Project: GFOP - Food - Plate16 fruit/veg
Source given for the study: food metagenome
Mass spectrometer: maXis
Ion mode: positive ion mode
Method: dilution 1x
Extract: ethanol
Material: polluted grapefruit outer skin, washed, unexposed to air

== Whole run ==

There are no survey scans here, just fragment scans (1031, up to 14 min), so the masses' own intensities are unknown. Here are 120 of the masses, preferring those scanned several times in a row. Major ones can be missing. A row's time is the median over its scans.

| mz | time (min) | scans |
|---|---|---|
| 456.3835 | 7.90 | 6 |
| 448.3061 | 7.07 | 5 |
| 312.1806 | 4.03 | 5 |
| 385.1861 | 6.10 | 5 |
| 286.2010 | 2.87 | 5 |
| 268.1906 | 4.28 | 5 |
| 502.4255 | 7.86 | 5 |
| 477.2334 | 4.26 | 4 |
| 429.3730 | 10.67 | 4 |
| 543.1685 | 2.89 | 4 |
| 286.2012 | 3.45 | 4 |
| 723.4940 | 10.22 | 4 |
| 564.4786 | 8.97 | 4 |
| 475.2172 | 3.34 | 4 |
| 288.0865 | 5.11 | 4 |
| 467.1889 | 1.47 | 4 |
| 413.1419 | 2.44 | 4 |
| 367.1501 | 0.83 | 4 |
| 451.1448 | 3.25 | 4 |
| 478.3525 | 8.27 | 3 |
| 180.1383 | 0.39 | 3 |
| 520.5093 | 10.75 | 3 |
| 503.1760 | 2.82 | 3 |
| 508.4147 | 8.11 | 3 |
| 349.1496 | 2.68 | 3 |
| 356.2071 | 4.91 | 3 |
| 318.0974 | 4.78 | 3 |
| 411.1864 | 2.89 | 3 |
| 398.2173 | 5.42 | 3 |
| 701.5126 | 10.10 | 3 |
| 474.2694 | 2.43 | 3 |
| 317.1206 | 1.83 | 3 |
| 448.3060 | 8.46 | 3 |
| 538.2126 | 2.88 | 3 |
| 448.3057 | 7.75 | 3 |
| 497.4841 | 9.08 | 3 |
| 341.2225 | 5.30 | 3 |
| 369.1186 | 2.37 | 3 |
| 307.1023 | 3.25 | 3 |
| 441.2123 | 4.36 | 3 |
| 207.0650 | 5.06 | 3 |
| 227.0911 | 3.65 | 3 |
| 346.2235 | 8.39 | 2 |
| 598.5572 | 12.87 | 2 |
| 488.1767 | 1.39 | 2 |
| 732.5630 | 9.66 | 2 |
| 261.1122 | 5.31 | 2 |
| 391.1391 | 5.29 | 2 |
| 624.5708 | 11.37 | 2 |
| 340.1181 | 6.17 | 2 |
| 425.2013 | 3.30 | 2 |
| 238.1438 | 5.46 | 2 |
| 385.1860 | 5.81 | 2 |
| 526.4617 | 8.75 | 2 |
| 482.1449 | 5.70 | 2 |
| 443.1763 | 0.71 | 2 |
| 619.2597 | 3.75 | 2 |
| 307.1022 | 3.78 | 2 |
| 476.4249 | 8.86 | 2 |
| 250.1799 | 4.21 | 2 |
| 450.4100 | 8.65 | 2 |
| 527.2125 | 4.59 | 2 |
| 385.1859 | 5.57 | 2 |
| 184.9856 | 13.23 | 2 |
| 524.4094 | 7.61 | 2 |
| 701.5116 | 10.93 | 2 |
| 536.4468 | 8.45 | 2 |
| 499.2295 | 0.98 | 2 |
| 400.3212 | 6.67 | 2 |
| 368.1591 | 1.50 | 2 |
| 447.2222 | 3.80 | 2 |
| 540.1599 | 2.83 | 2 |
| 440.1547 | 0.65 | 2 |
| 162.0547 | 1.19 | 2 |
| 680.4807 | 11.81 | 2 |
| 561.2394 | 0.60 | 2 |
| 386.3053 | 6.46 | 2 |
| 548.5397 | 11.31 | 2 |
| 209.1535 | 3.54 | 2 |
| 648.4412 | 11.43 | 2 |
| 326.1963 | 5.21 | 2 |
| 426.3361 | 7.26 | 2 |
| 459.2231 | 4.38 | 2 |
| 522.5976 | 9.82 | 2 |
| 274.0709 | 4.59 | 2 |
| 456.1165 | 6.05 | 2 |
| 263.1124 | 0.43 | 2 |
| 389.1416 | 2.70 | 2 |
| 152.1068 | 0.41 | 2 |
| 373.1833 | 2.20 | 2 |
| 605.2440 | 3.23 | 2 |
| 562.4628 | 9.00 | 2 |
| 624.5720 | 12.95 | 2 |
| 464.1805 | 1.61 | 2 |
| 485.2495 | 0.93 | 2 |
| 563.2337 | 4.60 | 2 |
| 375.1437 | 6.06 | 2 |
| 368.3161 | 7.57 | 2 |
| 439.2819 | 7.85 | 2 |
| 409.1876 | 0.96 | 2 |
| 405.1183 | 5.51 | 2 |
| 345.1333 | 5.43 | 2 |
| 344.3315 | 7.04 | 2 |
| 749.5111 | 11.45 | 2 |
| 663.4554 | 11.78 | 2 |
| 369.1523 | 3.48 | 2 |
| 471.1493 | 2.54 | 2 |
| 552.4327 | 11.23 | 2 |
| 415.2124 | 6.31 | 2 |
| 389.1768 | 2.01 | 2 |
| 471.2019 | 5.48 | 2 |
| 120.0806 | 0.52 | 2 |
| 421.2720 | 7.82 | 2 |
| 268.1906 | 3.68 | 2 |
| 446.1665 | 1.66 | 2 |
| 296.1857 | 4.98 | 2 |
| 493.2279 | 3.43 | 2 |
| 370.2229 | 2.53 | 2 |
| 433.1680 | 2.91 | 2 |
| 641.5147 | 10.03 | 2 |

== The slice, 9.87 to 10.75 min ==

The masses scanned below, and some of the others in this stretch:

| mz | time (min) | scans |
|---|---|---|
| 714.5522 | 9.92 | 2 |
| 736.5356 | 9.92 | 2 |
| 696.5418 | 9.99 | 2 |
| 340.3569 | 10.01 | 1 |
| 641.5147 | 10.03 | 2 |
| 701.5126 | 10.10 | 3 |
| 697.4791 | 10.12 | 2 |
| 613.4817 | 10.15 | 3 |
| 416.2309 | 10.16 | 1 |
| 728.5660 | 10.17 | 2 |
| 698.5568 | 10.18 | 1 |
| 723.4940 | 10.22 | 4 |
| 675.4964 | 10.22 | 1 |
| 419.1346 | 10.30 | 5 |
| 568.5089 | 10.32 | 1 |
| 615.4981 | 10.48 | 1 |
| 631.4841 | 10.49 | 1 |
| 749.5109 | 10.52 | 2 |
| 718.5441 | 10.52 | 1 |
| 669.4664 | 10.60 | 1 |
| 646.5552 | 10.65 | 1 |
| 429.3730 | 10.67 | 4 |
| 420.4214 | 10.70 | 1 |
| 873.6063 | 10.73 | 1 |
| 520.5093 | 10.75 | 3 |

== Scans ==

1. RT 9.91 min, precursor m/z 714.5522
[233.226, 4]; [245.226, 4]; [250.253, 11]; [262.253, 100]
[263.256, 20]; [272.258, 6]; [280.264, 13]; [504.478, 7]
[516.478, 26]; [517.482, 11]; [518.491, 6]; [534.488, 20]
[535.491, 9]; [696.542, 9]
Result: A weak lead: HexCer 34:2;O3, C40H75NO9, [M+H]+. (p = 0.53).
Assigned peaks:
- 233.226: C17H29+
- 245.226: C18H29+
- 250.253: C17H32N+
- 262.253: C18H32N+
- 272.258: C16H34NO2+
- 280.264: C18H34NO+
- 504.478: C33H62NO2+
- 516.478: C34H62NO2+
- 518.491: C34H64NO2+
- 534.488: C34H64NO3+
- 696.542: C40H74NO8+ loss of H2O

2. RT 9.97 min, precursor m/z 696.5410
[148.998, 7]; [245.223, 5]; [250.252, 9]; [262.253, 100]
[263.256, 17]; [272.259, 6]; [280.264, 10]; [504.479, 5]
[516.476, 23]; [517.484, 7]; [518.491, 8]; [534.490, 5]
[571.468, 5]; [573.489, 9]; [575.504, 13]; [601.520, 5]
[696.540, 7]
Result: Comes out with scan 1, and the two masses fit one molecule, C40H75NO9, as [M+H]+ there and [M+H-H2O]+ here. That would make the ion C40H74NO8+.
Assigned peaks:
- 250.252: C17H32N+
- 262.253: C18H32N+
- 272.259: C16H34NO2+
- 280.264: C18H34NO+
- 516.476: C34H62NO2+
- 517.484: C31H65O5+
- 518.491: C34H64NO2+
- 573.489: C37H65O4+
- 575.504: C37H67O4+
- 601.520: C39H69O4+ loss of CH5NO4
- 696.540: C40H74NO8+ precursor

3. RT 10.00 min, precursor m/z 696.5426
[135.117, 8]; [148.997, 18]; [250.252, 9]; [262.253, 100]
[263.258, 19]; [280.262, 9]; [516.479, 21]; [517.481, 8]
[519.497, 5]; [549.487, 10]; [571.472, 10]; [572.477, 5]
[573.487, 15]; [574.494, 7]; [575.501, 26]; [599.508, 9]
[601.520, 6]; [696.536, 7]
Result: Comes out with scan 1, and the two masses fit one molecule, C40H75NO9, as [M+H]+ there and [M+H-H2O]+ here. Without that clue: A weak lead: HexCer 34:3;O2, C40H73NO8, [M+H]+. (p = 0.61).
Assigned peaks:
- 135.117: C10H15+
- 250.252: C17H32N+
- 262.253: C18H32N+
- 280.262: C18H34NO+
- 549.487: C35H65O4+
- 571.472: C37H63O4+
- 573.487: C37H65O4+
- 575.501: C37H67O4+
- 601.520: C39H69O4+ loss of CH5NO4
- 696.536: C40H74NO8+ precursor

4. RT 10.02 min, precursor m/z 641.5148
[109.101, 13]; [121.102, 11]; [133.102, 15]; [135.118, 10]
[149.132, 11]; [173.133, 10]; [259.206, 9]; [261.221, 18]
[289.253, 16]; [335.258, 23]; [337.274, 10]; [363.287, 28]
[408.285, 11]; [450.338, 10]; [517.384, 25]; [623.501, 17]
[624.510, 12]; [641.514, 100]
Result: Composition C41H69O5+; not identified further. (p = 1.00). Likely class: Glycerolipids.
Assigned peaks:
- 109.101: C8H13+
- 121.102: C9H13+
- 133.102: C10H13+
- 135.118: C10H15+
- 149.132: C11H17+
- 259.206: C18H27O+
- 261.221: C18H29O+
- 289.253: C20H33O+
- 335.258: C21H35O3+
- 337.274: C21H37O3+
- 408.285: C24H40O5+•
- 623.501: C41H67O4+ loss of H2O
- 624.510: C41H68O4+•
- 641.514: C41H69O5+ precursor

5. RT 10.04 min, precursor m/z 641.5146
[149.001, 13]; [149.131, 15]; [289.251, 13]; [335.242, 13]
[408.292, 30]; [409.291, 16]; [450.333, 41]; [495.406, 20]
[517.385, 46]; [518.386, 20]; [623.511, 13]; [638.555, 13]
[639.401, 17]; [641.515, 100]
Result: Composition C41H69O5+; not identified further. A better scan would help confirm this.

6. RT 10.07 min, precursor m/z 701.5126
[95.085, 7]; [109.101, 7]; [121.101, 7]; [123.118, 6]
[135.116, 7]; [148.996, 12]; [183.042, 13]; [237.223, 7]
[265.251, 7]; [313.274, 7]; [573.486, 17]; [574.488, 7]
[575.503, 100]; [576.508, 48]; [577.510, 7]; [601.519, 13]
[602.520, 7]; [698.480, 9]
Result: [M+H]+ of C39H73O8P; a weak lead is 1-palmitoyl-2-linoleoyl-glycero-3-phosphoethanol, CCCCCC=CCC=CCCCCCCCC(=O)OC(COC(=O)CCCCCCCCCCCCCCC)COP(=O)(O)OCC or something close to it. (p = 0.53).
Assigned peaks:
- 95.085: C7H11+
- 109.101: C8H13+
- 121.101: C9H13+
- 123.118: C9H15+
- 135.116: C10H15+
- 183.042: C5H12O5P+
- 313.274: C19H37O3+
- 573.486: C37H65O4+
- 575.503: C37H67O4+
- 601.519: C39H69O4+

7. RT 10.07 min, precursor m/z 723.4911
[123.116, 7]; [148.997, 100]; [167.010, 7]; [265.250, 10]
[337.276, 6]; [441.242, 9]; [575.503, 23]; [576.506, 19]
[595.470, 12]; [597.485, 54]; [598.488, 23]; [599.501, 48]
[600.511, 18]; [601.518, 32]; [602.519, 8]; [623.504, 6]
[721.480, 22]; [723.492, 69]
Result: [M+Na]+ of C39H73O8P; a weak lead is CCCCCC=CCC=CCCCCCCCC(=O)OCC(COP(=O)(O)OCC)OC(=O)CCCCCCCCCCCCCCC or something close to it. This ion alone may not settle the call. (p = 0.51).
Assigned peaks:
- 123.116: C9H15+
- 148.997: C2H7NaO4P+
- 265.250: C16H34NaO+
- 575.503: C37H67O4+
- 599.501: C37H68NaO4+
- 723.492: C39H73NaO8P+ precursor

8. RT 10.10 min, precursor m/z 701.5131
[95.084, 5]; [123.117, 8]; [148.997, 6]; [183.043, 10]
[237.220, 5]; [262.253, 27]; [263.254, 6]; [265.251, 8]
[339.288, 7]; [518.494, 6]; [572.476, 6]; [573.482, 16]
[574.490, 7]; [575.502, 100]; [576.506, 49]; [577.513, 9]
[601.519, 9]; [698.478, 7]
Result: [M+H]+ of C39H73O8P; a weak lead is 1-palmitoyl-2-linoleoyl-glycero-3-phosphoethanol, CCCCCC=CCC=CCCCCCCCC(=O)OC(COC(=O)CCCCCCCCCCCCCCC)COP(=O)(O)OCC or something close to it. (p = 0.54).
Assigned peaks:
- 95.084: C7H11+
- 123.117: C9H15+
- 183.043: C12H7O2+
- 237.220: C16H29O+
- 339.288: C21H39O3+
- 575.502: C37H67O4+
- 601.519: C39H69O4+

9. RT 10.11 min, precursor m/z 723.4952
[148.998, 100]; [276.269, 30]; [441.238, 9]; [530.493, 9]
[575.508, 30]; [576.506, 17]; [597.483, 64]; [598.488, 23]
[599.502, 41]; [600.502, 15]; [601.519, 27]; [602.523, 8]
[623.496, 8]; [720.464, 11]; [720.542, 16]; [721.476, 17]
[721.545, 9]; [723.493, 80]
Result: Likely formula C39H73O8P ([M+Na]+, ion C39H73NaO8P+). (p = 0.92). Likely class: Glycerophospholipids.
Candidates for C39H73O8P [M+Na]+, with the chance of each:
- 0.29 1-palmitoyl-2-linoleoyl-glycero-3-phosphoethanol, CCCCCC=CCC=CCCCCCCCC(=O)OC(COC(=O)CCCCCCCCCCCCCCC)COP(=O)(O)OCC
- 0.12 CCCCCC=CCC=CCCCCCCCC(=O)OCC(COP(=O)(O)OCC)OC(=O)CCCCCCCCCCCCCCC
- 0.07 CCCCCC=CCC=CCCCCCCCC(=O)OC(COC(=O)C(C)CCCCCCCCCCCCC)COP(=O)(O)OCC
- 0.04 CCCCCC=CCC=CCCCCCCCCCC(=O)OC(COC(=O)CCCCCCCCCCCCC)COP(=O)(O)OCC
- 0.48 other
Assigned peaks:
- 148.998: C2H7NaO4P+
- 441.238: C21H39NaO6P+
- 599.502: C37H68NaO4+
- 723.493: C39H73NaO8P+ precursor

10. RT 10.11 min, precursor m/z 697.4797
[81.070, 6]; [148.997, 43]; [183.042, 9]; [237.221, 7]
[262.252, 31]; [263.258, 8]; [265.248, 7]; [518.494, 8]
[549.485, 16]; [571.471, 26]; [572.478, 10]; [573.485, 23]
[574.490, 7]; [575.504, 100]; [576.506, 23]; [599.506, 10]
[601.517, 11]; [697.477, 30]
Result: Likely formula C37H71O8P ([M+Na]+, ion C37H71NaO8P+).

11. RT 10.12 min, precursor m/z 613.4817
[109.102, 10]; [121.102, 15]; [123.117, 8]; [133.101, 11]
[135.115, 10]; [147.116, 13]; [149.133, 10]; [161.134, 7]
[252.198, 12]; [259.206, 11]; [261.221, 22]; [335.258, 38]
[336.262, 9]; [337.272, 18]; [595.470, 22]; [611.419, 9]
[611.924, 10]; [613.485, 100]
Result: Likely formula C39H64O5 ([M+H]+, ion C39H65O5+). (p = 0.96).
Assigned peaks:
- 109.102: C8H13+
- 121.102: C9H13+
- 123.117: C9H15+
- 133.101: C10H13+
- 147.116: C11H15+
- 149.133: C11H17+
- 259.206: C18H27O+
- 261.221: C18H29O+
- 335.258: C21H35O3+
- 337.272: C21H37O3+
- 595.470: C39H63O4+ loss of H2O
- 613.485: C39H65O5+ precursor

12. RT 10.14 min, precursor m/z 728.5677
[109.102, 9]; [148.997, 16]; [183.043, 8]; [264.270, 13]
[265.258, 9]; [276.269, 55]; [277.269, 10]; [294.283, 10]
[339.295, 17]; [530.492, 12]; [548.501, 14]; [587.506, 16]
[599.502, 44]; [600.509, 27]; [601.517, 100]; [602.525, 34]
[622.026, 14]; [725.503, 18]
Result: Ion formula probably C41H78NO9+. (p = 0.80).
Assigned peaks:
- 183.043: C12H7O2+
- 276.269: C19H34N+
- 530.492: C35H64NO2+
- 548.501: C35H66NO3+
- 599.502: C39H67O4+
- 600.509: C39H68O4+•
- 601.517: C39H69O4+
- 602.525: C39H70O4+•

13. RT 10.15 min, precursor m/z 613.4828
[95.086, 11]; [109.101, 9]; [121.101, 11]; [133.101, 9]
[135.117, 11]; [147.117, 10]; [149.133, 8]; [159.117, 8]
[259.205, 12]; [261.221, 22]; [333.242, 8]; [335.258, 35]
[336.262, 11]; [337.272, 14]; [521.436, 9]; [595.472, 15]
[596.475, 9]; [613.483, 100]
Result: Likely formula C39H64O5 ([M+H]+, ion C39H65O5+). (p = 0.95). Likely class: Glycerolipids.
Assigned peaks:
- 95.086: C7H11+
- 109.101: C8H13+
- 121.101: C9H13+
- 133.101: C10H13+
- 135.117: C10H15+
- 147.117: C11H15+
- 149.133: C11H17+
- 159.117: C12H15+
- 259.205: C18H27O+
- 261.221: C18H29O+
- 333.242: C21H33O3+
- 335.258: C21H35O3+
- 521.436: C36H57O2+ loss of C3H8O3
- 595.472: C39H63O4+ loss of H2O
- 613.483: C39H65O5+ precursor

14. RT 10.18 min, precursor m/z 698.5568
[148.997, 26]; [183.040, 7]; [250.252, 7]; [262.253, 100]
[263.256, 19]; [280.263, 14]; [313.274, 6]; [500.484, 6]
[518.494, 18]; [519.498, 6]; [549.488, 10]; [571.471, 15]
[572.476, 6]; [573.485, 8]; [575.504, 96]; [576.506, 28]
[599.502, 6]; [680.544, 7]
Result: A weak lead: HexCer 34:2;O2, C40H75NO8, [M+H]+. (p = 0.59).
Assigned peaks:
- 250.252: C17H32N+
- 262.253: C18H32N+
- 280.263: C18H34NO+
- 313.274: C19H37O3+
- 518.494: C34H64NO2+
- 549.488: C35H65O4+
- 571.471: C37H63O4+
- 573.485: C37H65O4+
- 575.504: C37H67O4+
- 599.502: C39H67O4+
- 680.544: C40H74NO7+ loss of H2O

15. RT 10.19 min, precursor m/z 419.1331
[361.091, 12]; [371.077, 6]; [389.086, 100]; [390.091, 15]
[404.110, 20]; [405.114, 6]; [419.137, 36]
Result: [M+H]+ of C21H22O9; a weak lead is 7-Hydroxy-3,3',4',5,6,8-hexamethoxyflavone, COc1ccc(-c2oc3c(OC)c(O)c(OC)c(OC)c3c(=O)c2OC)cc1OC or something close to it. (p = 0.53).
Assigned peaks:
- 361.091: C18H17O8+ loss of C3H6O
- 389.086: C19H17O9+ loss of C2H6
- 404.110: C20H20O9+•
- 419.137: C21H23O9+ precursor

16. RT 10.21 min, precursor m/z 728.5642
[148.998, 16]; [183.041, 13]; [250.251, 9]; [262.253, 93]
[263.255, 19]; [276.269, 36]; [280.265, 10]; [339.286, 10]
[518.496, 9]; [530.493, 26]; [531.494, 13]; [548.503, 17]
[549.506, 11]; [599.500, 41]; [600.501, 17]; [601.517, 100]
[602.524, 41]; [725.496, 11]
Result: Likely the lipid HexCer 35:2;O3 (C41H77NO9, [M+H]+). (p = 0.85).
Assigned peaks:
- 262.253: C18H32N+
- 276.269: C19H34N+
- 530.493: C35H64NO2+
- 531.494: C39H63+
- 548.503: C35H66NO3+
- 601.517: C39H69O4+
- 602.524: C39H70O4+•

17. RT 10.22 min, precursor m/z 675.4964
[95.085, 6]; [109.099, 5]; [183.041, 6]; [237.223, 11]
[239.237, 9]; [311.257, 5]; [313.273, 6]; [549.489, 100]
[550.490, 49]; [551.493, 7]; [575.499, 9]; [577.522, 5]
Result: [M+H]+ of C37H71O8P; a weak lead is CCCCCCCCCC=CCCCCCCCC(=O)OC(COC(=O)CCCCCCCCCCCC)COP(=O)(O)OCC or something close to it. (p = 0.53).
Assigned peaks:
- 95.085: C7H11+
- 183.041: C5H12O5P+
- 239.237: C16H31O+
- 311.257: C19H35O3+
- 313.273: C19H37O3+
- 549.489: C35H65O4+

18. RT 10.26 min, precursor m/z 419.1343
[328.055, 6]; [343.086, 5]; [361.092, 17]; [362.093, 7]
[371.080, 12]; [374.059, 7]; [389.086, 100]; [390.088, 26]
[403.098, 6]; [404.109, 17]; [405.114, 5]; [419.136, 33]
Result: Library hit: Gardenin A; C21H22O9; [M+H]+; COc1cc(-c2cc(=O)c3c(O)c(OC)c(OC)c(OC)c3o2)cc(OC)c1OC.
Assigned peaks:
- 361.092: C18H17O8+ loss of C3H6O
- 389.086: C19H17O9+ loss of C2H6
- 404.109: C20H20O9+•
- 419.136: C21H23O9+ precursor

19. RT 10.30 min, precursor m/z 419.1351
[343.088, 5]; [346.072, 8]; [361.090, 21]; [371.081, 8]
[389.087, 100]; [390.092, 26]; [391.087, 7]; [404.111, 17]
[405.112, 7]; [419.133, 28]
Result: [M+H]+ of C21H22O9; a weak lead is 7-Hydroxy-3,3',4',5,6,8-hexamethoxyflavone, COc1ccc(-c2oc3c(OC)c(O)c(OC)c(OC)c3c(=O)c2OC)cc1OC or something close to it. (p = 0.53).
Assigned peaks:
- 361.090: C18H17O8+ loss of C3H6O
- 389.087: C19H17O9+ loss of C2H6
- 404.111: C20H20O9+•
- 419.133: C21H23O9+ precursor

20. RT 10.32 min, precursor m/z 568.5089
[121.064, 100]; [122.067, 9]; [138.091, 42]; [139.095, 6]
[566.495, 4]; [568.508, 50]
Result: Likely formula C38H65NO2 ([M+H]+, ion C38H66NO2+). (p = 0.86).
Assigned peaks:
- 121.064: C8H9O+
- 138.091: C8H12NO+
- 568.508: C38H66NO2+ precursor

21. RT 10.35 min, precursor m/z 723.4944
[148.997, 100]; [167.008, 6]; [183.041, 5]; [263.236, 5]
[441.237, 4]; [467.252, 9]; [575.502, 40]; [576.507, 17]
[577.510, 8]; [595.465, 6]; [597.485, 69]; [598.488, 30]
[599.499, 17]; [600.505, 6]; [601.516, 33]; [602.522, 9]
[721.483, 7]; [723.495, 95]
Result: Composition C41H72O8P+; not identified further. A better scan would help confirm this.

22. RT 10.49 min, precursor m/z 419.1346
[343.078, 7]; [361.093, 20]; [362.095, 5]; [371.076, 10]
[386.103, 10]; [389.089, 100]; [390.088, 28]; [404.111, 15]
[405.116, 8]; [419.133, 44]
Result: Ranked ion formulas (unconfirmed): C22H19N4O5+ 0.22.

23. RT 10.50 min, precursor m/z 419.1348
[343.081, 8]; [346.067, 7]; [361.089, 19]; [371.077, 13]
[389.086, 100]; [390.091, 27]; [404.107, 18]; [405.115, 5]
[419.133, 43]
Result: [M+H]+ of C21H22O9; a weak lead is 7-Hydroxy-3,3',4',5,6,8-hexamethoxyflavone, COc1ccc(-c2oc3c(OC)c(O)c(OC)c(OC)c3c(=O)c2OC)cc1OC or something close to it. (p = 0.53).
Assigned peaks:
- 343.081: C18H15O7+ loss of C3H8O2
- 389.086: C19H17O9+ loss of C2H6
- 419.133: C21H23O9+ precursor

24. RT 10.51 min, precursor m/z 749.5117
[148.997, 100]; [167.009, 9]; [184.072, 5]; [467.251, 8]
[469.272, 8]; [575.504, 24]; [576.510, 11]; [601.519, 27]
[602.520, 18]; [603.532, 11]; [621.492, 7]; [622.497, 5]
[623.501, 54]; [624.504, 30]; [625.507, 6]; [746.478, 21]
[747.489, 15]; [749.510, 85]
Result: Likely formula C41H75O8P ([M+Na]+, ion C41H75NaO8P+). (p = 0.94).
Assigned peaks:
- 148.997: C2H7NaO4P+
- 467.251: C23H41NaO6P+
- 469.272: C25H42O6P+
- 575.504: C37H67O4+
- 601.519: C39H69O4+
- 603.532: C37H72NaO4+
- 749.510: C41H75NaO8P+ precursor

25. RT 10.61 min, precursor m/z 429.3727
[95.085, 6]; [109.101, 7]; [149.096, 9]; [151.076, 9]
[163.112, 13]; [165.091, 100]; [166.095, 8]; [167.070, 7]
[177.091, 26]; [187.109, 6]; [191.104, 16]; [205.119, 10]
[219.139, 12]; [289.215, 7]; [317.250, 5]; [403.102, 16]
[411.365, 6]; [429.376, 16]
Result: Composition C29H49O2+; not identified further. A better scan would help confirm this. (p = 0.94).
Assigned peaks:
- 95.085: C7H11+
- 109.101: C8H13+
- 149.096: C10H13O+
- 151.076: C9H11O2+
- 163.112: C11H15O+
- 165.091: C10H13O2+
- 177.091: C11H13O2+
- 289.215: C19H29O2+
- 429.376: C29H49O2+ precursor

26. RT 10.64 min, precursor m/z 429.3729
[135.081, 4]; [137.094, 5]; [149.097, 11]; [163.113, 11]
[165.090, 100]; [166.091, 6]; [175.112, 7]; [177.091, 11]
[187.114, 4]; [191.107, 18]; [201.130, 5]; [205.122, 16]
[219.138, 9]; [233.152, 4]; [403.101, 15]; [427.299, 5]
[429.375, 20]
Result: Likely formula C29H48O2 ([M+H]+, ion C29H49O2+). (p = 0.71).
Assigned peaks:
- 135.081: C9H11O+
- 165.090: C10H13O2+
- 175.112: C12H15O+
- 177.091: C11H13O2+
- 191.107: C12H15O2+
- 205.122: C13H17O2+
- 219.138: C14H19O2+
- 429.375: C29H49O2+ precursor

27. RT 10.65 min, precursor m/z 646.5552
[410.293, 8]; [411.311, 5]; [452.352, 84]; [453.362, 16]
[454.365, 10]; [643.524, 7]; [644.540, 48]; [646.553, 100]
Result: Ranked ion formulas (unconfirmed): C44H72NO2+ 0.65.

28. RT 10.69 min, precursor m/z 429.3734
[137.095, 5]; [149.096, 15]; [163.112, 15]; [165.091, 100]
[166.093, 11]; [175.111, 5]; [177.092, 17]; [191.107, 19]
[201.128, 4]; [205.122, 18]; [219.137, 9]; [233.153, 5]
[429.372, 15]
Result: Composition C29H49O2+; not identified further. (p = 0.98).
Candidates for C29H48O2 [M+H]+, with the chance of each:
- 0.26 Cc1c(C)c2c(c(C)c1O)CCC(C)(C=CCC(C)CCCC(C)CCCC(C)C)O2
- 0.74 other
Assigned peaks:
- 149.096: C10H13O+
- 163.112: C11H15O+
- 165.091: C10H13O2+
- 175.111: C12H15O+
- 191.107: C12H15O2+
- 201.128: C14H17O+
- 205.122: C13H17O2+
- 219.137: C14H19O2+
- 233.153: C15H21O2+
- 429.372: C29H49O2+ precursor

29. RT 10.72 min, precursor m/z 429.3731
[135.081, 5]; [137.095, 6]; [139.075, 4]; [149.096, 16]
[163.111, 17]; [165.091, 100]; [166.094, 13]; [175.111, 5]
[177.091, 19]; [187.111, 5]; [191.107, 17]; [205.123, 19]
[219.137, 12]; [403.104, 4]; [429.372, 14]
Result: Composition C29H49O2+; not identified further. (p = 0.98).
Candidates for C29H48O2 [M+H]+, with the chance of each:
- 0.26 Cc1c(C)c2c(c(C)c1O)CCC(C)(C=CCC(C)CCCC(C)CCCC(C)C)O2
- 0.74 other
Assigned peaks:
- 135.081: C9H11O+
- 137.095: C9H13O+
- 139.075: C8H11O2+
- 149.096: C10H13O+
- 163.111: C11H15O+
- 165.091: C10H13O2+
- 175.111: C12H15O+
- 177.091: C11H13O2+
- 187.111: C13H15O+
- 191.107: C12H15O2+
- 205.123: C13H17O2+
- 219.137: C14H19O2+
- 429.372: C29H49O2+ precursor

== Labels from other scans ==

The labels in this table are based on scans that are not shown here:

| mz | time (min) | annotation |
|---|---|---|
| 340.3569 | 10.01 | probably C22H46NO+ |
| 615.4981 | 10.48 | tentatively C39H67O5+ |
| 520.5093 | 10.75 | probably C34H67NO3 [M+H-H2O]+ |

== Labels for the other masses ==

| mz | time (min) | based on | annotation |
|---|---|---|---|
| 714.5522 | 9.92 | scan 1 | tentatively HexCer 34:2;O3, C40H75NO9 [M+H]+ |
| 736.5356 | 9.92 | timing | probably [M+Na]+ of the molecule that gives 714.5522 (tentatively HexCer 34:2;O3) |
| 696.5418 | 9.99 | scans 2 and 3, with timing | tentatively HexCer 34:3;O2, C40H73NO8 [M+H]+, though it may just be [M+H-H2O]+ of the molecule that gives 714.5522 (tentatively HexCer 34:2;O3) |
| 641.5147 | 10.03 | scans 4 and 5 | C41H69O5+ |
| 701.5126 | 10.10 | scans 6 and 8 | tentatively 1-palmitoyl-2-linoleoyl-glycero-3-phosphoethanol or an isomer, C39H73O8P [M+H]+ |
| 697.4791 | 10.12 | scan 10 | probably C37H71O8P [M+Na]+ |
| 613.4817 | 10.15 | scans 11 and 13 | probably C39H64O5 [M+H]+ |
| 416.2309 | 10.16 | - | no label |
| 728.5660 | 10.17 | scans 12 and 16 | likely HexCer 35:2;O3, C41H77NO9 [M+H]+ |
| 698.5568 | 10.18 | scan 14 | tentatively HexCer 34:2;O2, C40H75NO8 [M+H]+ |
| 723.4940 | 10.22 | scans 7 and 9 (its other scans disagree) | tentatively CCCCCC=CCC=CCCCCCCCC(=O)OCC(COP(=O)(O)OCC)OC(=O)CCCCCCCCCCCCCCC or an isomer, C39H73O8P [M+Na]+ |
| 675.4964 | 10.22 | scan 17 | tentatively CCCCCCCCCC=CCCCCCCCC(=O)OC(COC(=O)CCCCCCCCCCCC)COP(=O)(O)OCC or an isomer, C37H71O8P [M+H]+ |
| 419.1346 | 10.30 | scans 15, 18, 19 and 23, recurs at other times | putatively Gardenin A, C21H22O9 [M+H]+ (perhaps background, or a peak's tail) |
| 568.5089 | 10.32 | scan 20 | probably C38H65NO2 [M+H]+ |
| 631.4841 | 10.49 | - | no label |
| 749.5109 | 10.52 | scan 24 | probably C41H75O8P [M+Na]+ |
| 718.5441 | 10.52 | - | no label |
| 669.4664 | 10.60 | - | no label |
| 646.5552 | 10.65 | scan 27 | no label |
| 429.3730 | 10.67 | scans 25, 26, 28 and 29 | probably C29H48O2 [M+H]+ |
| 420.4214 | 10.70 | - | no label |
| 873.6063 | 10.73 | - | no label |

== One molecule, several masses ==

- At 9.92 min, 2 masses probably come from one molecule, tentatively HexCer 34:2;O3 (C40H75NO9): 714.5522 [M+H]+ and 736.5356 [M+Na]+.